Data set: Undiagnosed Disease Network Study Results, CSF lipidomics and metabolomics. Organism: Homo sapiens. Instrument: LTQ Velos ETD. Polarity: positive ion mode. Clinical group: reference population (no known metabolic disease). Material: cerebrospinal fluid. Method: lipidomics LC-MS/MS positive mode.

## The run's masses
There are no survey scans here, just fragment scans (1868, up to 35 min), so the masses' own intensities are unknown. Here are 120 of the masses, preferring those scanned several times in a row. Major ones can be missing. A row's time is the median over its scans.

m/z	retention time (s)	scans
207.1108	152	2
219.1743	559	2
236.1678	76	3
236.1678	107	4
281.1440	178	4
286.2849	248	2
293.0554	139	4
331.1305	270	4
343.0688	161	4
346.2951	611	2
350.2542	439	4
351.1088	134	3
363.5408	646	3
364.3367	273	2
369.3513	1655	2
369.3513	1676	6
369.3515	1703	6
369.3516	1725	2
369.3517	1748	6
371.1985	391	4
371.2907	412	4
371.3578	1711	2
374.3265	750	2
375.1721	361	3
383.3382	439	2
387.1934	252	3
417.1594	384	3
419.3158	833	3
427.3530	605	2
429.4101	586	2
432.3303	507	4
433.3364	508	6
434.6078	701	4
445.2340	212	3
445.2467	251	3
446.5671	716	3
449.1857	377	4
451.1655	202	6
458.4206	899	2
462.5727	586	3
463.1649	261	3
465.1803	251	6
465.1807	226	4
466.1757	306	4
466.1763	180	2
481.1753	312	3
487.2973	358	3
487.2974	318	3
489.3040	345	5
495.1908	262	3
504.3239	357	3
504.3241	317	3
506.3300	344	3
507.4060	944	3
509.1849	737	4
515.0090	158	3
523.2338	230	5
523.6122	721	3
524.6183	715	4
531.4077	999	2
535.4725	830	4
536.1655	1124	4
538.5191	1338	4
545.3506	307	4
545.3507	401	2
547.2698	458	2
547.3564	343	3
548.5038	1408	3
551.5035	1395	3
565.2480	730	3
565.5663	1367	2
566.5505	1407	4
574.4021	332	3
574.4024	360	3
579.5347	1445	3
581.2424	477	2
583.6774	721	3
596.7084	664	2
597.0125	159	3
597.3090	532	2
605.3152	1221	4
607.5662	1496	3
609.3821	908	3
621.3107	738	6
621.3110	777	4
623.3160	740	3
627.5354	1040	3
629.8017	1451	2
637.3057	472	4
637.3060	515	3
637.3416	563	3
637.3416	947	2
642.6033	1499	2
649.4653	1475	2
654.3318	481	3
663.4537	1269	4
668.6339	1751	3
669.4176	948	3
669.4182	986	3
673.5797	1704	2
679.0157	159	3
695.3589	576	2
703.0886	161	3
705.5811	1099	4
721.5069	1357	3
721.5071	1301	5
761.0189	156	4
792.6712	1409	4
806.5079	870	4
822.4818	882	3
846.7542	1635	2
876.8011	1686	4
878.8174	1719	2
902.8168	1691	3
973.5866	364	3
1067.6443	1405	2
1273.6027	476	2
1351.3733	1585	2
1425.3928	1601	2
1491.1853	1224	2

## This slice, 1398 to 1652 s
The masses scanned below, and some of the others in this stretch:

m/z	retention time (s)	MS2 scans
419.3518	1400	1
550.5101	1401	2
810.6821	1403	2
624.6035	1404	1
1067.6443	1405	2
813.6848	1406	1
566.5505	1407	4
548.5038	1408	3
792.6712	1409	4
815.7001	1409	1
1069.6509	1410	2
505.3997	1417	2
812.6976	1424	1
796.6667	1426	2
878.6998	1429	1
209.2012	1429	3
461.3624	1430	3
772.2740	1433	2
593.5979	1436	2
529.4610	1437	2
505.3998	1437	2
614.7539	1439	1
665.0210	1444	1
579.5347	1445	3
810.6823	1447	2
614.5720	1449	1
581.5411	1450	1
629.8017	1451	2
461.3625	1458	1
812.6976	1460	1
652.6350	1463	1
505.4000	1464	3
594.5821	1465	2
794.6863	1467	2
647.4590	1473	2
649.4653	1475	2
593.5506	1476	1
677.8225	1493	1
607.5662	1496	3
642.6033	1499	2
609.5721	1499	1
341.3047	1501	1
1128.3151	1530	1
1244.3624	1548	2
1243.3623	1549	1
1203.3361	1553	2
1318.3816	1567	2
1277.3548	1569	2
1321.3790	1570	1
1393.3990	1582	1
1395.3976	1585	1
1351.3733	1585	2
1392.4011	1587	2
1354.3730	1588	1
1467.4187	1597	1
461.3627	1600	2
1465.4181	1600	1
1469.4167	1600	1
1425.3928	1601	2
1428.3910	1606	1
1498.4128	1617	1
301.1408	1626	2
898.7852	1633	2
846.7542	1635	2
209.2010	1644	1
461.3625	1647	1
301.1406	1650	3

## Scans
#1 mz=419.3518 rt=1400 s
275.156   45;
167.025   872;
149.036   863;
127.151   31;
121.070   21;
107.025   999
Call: Tentative composition C27H47O3+. This scan alone may not settle the call. Some main peaks are unassigned, so the spectrum may be mixed.

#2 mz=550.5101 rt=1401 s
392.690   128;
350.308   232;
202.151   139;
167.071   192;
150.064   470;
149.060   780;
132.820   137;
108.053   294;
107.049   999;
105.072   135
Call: The ion is C35H66NO3+. What was isolated is the M+2 isotope of that ion.

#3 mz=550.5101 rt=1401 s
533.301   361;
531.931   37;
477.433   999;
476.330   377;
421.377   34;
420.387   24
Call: Tentative composition C35H66NO3+. What was isolated is the M+2 isotope of that ion. Confidence 0.52.

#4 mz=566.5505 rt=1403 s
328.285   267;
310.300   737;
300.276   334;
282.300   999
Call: Tentative composition C36H72NO3+. This scan alone may not settle the call. Some main peaks are unassigned, so the spectrum may be mixed.

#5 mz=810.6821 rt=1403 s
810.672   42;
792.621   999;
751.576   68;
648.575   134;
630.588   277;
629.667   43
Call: The ion is C48H92NO8+. This scan alone may not settle the call. Some main peaks are unassigned, so the spectrum may be mixed.

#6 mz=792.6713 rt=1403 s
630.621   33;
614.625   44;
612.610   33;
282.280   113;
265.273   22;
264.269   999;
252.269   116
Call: Likely the lipid HexCer 42:2;O2 (C48H91NO8, [M+H-H2O]+). Confidence 0.82.
Peak formulas, by exact mass:
- 614.625 C42H80NO+
- 282.280 C18H36NO+
- 264.269 C18H34N+
- 252.269 C17H34N+

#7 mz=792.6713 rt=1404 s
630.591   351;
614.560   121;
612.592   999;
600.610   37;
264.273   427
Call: Likely the lipid HexCer 42:2;O2 (C48H91NO8, [M+H-H2O]+). Confidence 0.82.
Peak formulas, by exact mass:
- 612.592 C38H78NO4+

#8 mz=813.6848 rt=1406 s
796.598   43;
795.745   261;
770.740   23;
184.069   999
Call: Tentative composition C47H94N2O6P+.

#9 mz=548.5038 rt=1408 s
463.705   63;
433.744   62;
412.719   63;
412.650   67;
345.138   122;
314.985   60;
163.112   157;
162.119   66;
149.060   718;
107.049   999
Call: Likely Irganox 1076, CCCCCCCCCCCCCCCCCCOC(=O)CCc1cc(C(C)(C)C)c(O)c(C(C)(C)C)c1 or a close isomer (C35H62O3, [M+NH4]+). This scan alone may not settle the call. Confidence 0.78.
Peak formulas, by exact mass:
- 163.112 C11H15O+
- 149.060 C9H9O2+
- 107.049 C7H7O+

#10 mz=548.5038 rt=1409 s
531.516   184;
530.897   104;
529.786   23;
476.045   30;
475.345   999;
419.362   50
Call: The ion is C35H66NO3+. This scan alone may not settle the call. Some main peaks are unassigned, so the spectrum may be mixed.

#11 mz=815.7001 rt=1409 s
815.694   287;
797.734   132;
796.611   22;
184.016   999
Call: Tentative composition C47H96N2O6P+. Confidence 0.89.
Peak formulas, by exact mass:
- 815.694 C47H96N2O6P+ precursor
- 184.016 C7H7NO3P+

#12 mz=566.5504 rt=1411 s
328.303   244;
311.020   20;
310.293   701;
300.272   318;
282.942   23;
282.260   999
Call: The ion is C36H72NO3+. This scan alone may not settle the call. Some main peaks are unassigned, so the spectrum may be mixed.

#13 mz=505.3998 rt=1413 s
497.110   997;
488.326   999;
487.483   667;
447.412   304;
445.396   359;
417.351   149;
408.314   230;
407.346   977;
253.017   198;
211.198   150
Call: Tentative composition C30H53N2O4+. This scan alone may not settle the call.

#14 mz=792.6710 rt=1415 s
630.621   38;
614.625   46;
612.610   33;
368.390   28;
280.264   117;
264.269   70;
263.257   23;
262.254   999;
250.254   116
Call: Tentatively the lipid HexCer 42:2;O2 (C48H91NO8, [M+H-H2O]+). Confidence 0.61.
Peak formulas, by exact mass:
- 614.625 C42H80NO+
- 280.264 C18H34NO+
- 264.269 C18H34N+
- 262.254 C18H32N+
- 250.254 C17H32N+

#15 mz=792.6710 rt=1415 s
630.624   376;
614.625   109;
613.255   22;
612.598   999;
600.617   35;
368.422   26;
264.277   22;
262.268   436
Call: Tentative composition C48H90NO7+.

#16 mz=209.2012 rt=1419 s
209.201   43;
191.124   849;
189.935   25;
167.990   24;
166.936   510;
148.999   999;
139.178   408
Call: The ion is C13H25N2+. This scan alone may not settle the call. Some main peaks are unassigned, so the spectrum may be mixed.

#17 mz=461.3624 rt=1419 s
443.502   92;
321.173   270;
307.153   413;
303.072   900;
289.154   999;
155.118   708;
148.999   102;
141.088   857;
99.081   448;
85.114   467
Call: The ion is C29H49O4+. This scan alone may not settle the call. Some main peaks are unassigned, so the spectrum may be mixed.

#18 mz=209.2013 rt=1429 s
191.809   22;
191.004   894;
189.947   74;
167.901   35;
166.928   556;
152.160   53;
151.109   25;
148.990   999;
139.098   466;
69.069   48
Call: The ion is C13H25N2+. This scan alone may not settle the call. Some main peaks are unassigned, so the spectrum may be mixed.

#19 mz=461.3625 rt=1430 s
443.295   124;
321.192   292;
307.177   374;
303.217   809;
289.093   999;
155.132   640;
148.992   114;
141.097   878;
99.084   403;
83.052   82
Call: The ion is C29H49O4+. This scan alone may not settle the call. Some main peaks are unassigned, so the spectrum may be mixed.

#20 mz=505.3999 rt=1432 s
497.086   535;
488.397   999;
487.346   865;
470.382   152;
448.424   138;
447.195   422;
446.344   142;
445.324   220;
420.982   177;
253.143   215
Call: Tentative composition C30H53N2O4+.

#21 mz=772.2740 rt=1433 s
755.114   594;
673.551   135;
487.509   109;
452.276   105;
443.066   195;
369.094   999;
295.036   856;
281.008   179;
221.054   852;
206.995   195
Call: Reads as siloxane background ion. This scan alone may not settle the call. Confidence 0.93.

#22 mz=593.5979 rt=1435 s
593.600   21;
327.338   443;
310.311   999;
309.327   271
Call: Likely CCCCCCCCCCCCCCCCCC(=O)NCCNC(=O)CCCCCCCCCCCCCCCCC or a close isomer (C38H76N2O2, [M+H]+). Confidence 0.75. Class: Fatty Acyls.
Peak formulas, by exact mass:
- 593.600 C38H77N2O2+ precursor
- 327.338 C20H43N2O+
- 310.311 C20H40NO+
- 309.327 C20H41N2+

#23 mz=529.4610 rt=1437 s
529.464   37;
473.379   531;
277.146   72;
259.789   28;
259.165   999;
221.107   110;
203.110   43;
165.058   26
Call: The ion is C35H61O3+. This scan alone may not settle the call. Some main peaks are unassigned, so the spectrum may be mixed.

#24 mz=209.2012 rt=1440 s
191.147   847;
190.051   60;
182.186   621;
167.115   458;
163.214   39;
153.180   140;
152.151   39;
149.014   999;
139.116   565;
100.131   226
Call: The ion is C13H25N2+. This scan alone may not settle the call. Some main peaks are unassigned, so the spectrum may be mixed.

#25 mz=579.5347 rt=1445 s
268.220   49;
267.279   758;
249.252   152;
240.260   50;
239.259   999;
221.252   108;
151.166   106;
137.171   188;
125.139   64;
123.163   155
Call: The ion is C37H71O4+. This scan alone may not settle the call.

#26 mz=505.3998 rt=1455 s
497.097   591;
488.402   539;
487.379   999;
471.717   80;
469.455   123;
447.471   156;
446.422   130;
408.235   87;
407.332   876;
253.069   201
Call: Tentative composition C30H53N2O4+. This scan alone may not settle the call.

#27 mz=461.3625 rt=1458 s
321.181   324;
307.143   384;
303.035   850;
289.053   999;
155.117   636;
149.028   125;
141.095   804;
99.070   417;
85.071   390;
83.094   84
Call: The ion is C29H49O4+. This scan alone may not settle the call. Some main peaks are unassigned, so the spectrum may be mixed.

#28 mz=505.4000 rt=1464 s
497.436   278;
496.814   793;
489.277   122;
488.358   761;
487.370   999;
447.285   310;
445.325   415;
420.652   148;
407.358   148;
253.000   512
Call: Tentative composition C30H53N2O4+. This scan alone may not settle the call.

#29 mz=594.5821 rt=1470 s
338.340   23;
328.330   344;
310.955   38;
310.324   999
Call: Tentative composition C38H76NO3+. Confidence 0.50.

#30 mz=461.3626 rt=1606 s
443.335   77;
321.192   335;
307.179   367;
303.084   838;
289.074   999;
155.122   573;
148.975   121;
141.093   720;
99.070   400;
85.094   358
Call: Tentative composition C29H49O4+. This scan alone may not settle the call. Some main peaks are unassigned, so the spectrum may be mixed.

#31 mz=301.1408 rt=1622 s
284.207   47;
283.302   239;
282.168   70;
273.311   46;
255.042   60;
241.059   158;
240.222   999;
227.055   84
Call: Tentative composition C16H22NaO4+. Another ion of the same compound would help confirm this.

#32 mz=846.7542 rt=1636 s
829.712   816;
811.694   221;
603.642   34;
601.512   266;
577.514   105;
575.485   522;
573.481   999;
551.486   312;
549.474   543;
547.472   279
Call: The ion is C53H100NO6+. This scan alone may not settle the call.

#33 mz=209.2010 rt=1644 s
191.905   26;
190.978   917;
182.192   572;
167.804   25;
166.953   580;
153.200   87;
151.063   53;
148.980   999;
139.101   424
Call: The ion is C13H25N2+. This scan alone may not settle the call. Some main peaks are unassigned, so the spectrum may be mixed.

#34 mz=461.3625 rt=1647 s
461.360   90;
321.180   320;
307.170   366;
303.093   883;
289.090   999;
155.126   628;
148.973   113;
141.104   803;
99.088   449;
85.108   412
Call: The ion is C29H49O4+. This scan alone may not settle the call. Some main peaks are unassigned, so the spectrum may be mixed.

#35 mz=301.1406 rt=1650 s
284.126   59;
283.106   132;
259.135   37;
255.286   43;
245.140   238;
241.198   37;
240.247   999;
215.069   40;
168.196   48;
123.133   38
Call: Tentative composition C16H22NaO4+. This scan alone may not settle the call.

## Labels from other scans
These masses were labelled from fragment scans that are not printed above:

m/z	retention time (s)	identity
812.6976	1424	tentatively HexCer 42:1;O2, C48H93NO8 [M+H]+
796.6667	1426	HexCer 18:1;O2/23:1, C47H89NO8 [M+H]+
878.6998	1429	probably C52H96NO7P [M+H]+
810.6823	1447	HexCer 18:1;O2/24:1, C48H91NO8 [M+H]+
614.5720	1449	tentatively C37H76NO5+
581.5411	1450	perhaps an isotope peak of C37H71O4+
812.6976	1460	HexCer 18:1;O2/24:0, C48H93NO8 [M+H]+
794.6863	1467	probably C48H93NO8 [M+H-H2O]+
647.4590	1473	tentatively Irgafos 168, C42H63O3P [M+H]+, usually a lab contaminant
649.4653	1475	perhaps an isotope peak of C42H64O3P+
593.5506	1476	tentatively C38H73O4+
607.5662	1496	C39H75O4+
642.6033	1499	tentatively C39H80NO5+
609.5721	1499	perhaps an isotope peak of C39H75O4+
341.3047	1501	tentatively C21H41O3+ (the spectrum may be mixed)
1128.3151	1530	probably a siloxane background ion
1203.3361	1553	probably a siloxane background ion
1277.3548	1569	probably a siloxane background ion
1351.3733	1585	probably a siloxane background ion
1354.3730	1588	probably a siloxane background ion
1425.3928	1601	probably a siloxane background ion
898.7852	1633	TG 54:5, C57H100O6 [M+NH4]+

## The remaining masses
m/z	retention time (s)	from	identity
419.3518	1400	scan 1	tentatively C27H47O3+ (the spectrum may be mixed)
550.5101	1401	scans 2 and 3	perhaps an isotope peak of C35H66NO3+
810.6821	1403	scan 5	probably C48H92NO8+ (the spectrum may be mixed)
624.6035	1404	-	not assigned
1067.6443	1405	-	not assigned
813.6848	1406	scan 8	tentatively C47H94N2O6P+
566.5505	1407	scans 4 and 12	tentatively C36H72NO3+ (the spectrum may be mixed)
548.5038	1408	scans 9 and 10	likely Irganox 1076 or an isomer, C35H62O3 [M+NH4]+, usually a lab contaminant
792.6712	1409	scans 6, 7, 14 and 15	likely HexCer 42:2;O2, C48H91NO8 [M+H-H2O]+
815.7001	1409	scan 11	tentatively C47H96N2O6P+
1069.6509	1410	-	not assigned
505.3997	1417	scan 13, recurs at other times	tentatively C30H53N2O4+ (perhaps background, or a peak's tail)
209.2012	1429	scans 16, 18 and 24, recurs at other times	probably C13H25N2+ (the spectrum may be mixed) (perhaps background, or a peak's tail)
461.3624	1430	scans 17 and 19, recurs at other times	probably C29H49O4+ (the spectrum may be mixed) (perhaps background, or a peak's tail)
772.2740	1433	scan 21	probably a siloxane background ion
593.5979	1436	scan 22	likely CCCCCCCCCCCCCCCCCC(=O)NCCNC(=O)CCCCCCCCCCCCCCCCC or an isomer, C38H76N2O2 [M+H]+, usually a lab contaminant
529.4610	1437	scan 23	probably C35H61O3+ (the spectrum may be mixed)
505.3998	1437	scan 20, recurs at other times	tentatively C30H53N2O4+ (perhaps background, or a peak's tail)
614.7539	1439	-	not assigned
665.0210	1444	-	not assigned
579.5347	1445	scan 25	probably C37H71O4+
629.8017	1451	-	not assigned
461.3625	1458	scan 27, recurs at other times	probably C29H49O4+ (the spectrum may be mixed) (perhaps background, or a peak's tail)
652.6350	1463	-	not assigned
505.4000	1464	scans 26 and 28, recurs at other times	tentatively C30H53N2O4+ (perhaps background, or a peak's tail)
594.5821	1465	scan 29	tentatively C38H76NO3+
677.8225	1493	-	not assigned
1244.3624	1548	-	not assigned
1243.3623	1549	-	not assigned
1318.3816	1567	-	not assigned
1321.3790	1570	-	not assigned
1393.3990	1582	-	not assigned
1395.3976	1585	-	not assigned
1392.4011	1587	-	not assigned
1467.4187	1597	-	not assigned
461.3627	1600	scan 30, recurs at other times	tentatively C29H49O4+ (the spectrum may be mixed) (perhaps background, or a peak's tail)
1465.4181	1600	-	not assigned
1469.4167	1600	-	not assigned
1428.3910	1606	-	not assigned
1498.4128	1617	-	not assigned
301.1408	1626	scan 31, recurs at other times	tentatively C16H22NaO4+ (perhaps background, or a peak's tail)
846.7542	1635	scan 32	probably C53H100NO6+
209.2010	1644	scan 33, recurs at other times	probably C13H25N2+ (the spectrum may be mixed) (perhaps background, or a peak's tail)
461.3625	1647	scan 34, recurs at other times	probably C29H49O4+ (the spectrum may be mixed) (perhaps background, or a peak's tail)
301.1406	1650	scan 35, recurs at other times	tentatively C16H22NaO4+ (perhaps background, or a peak's tail)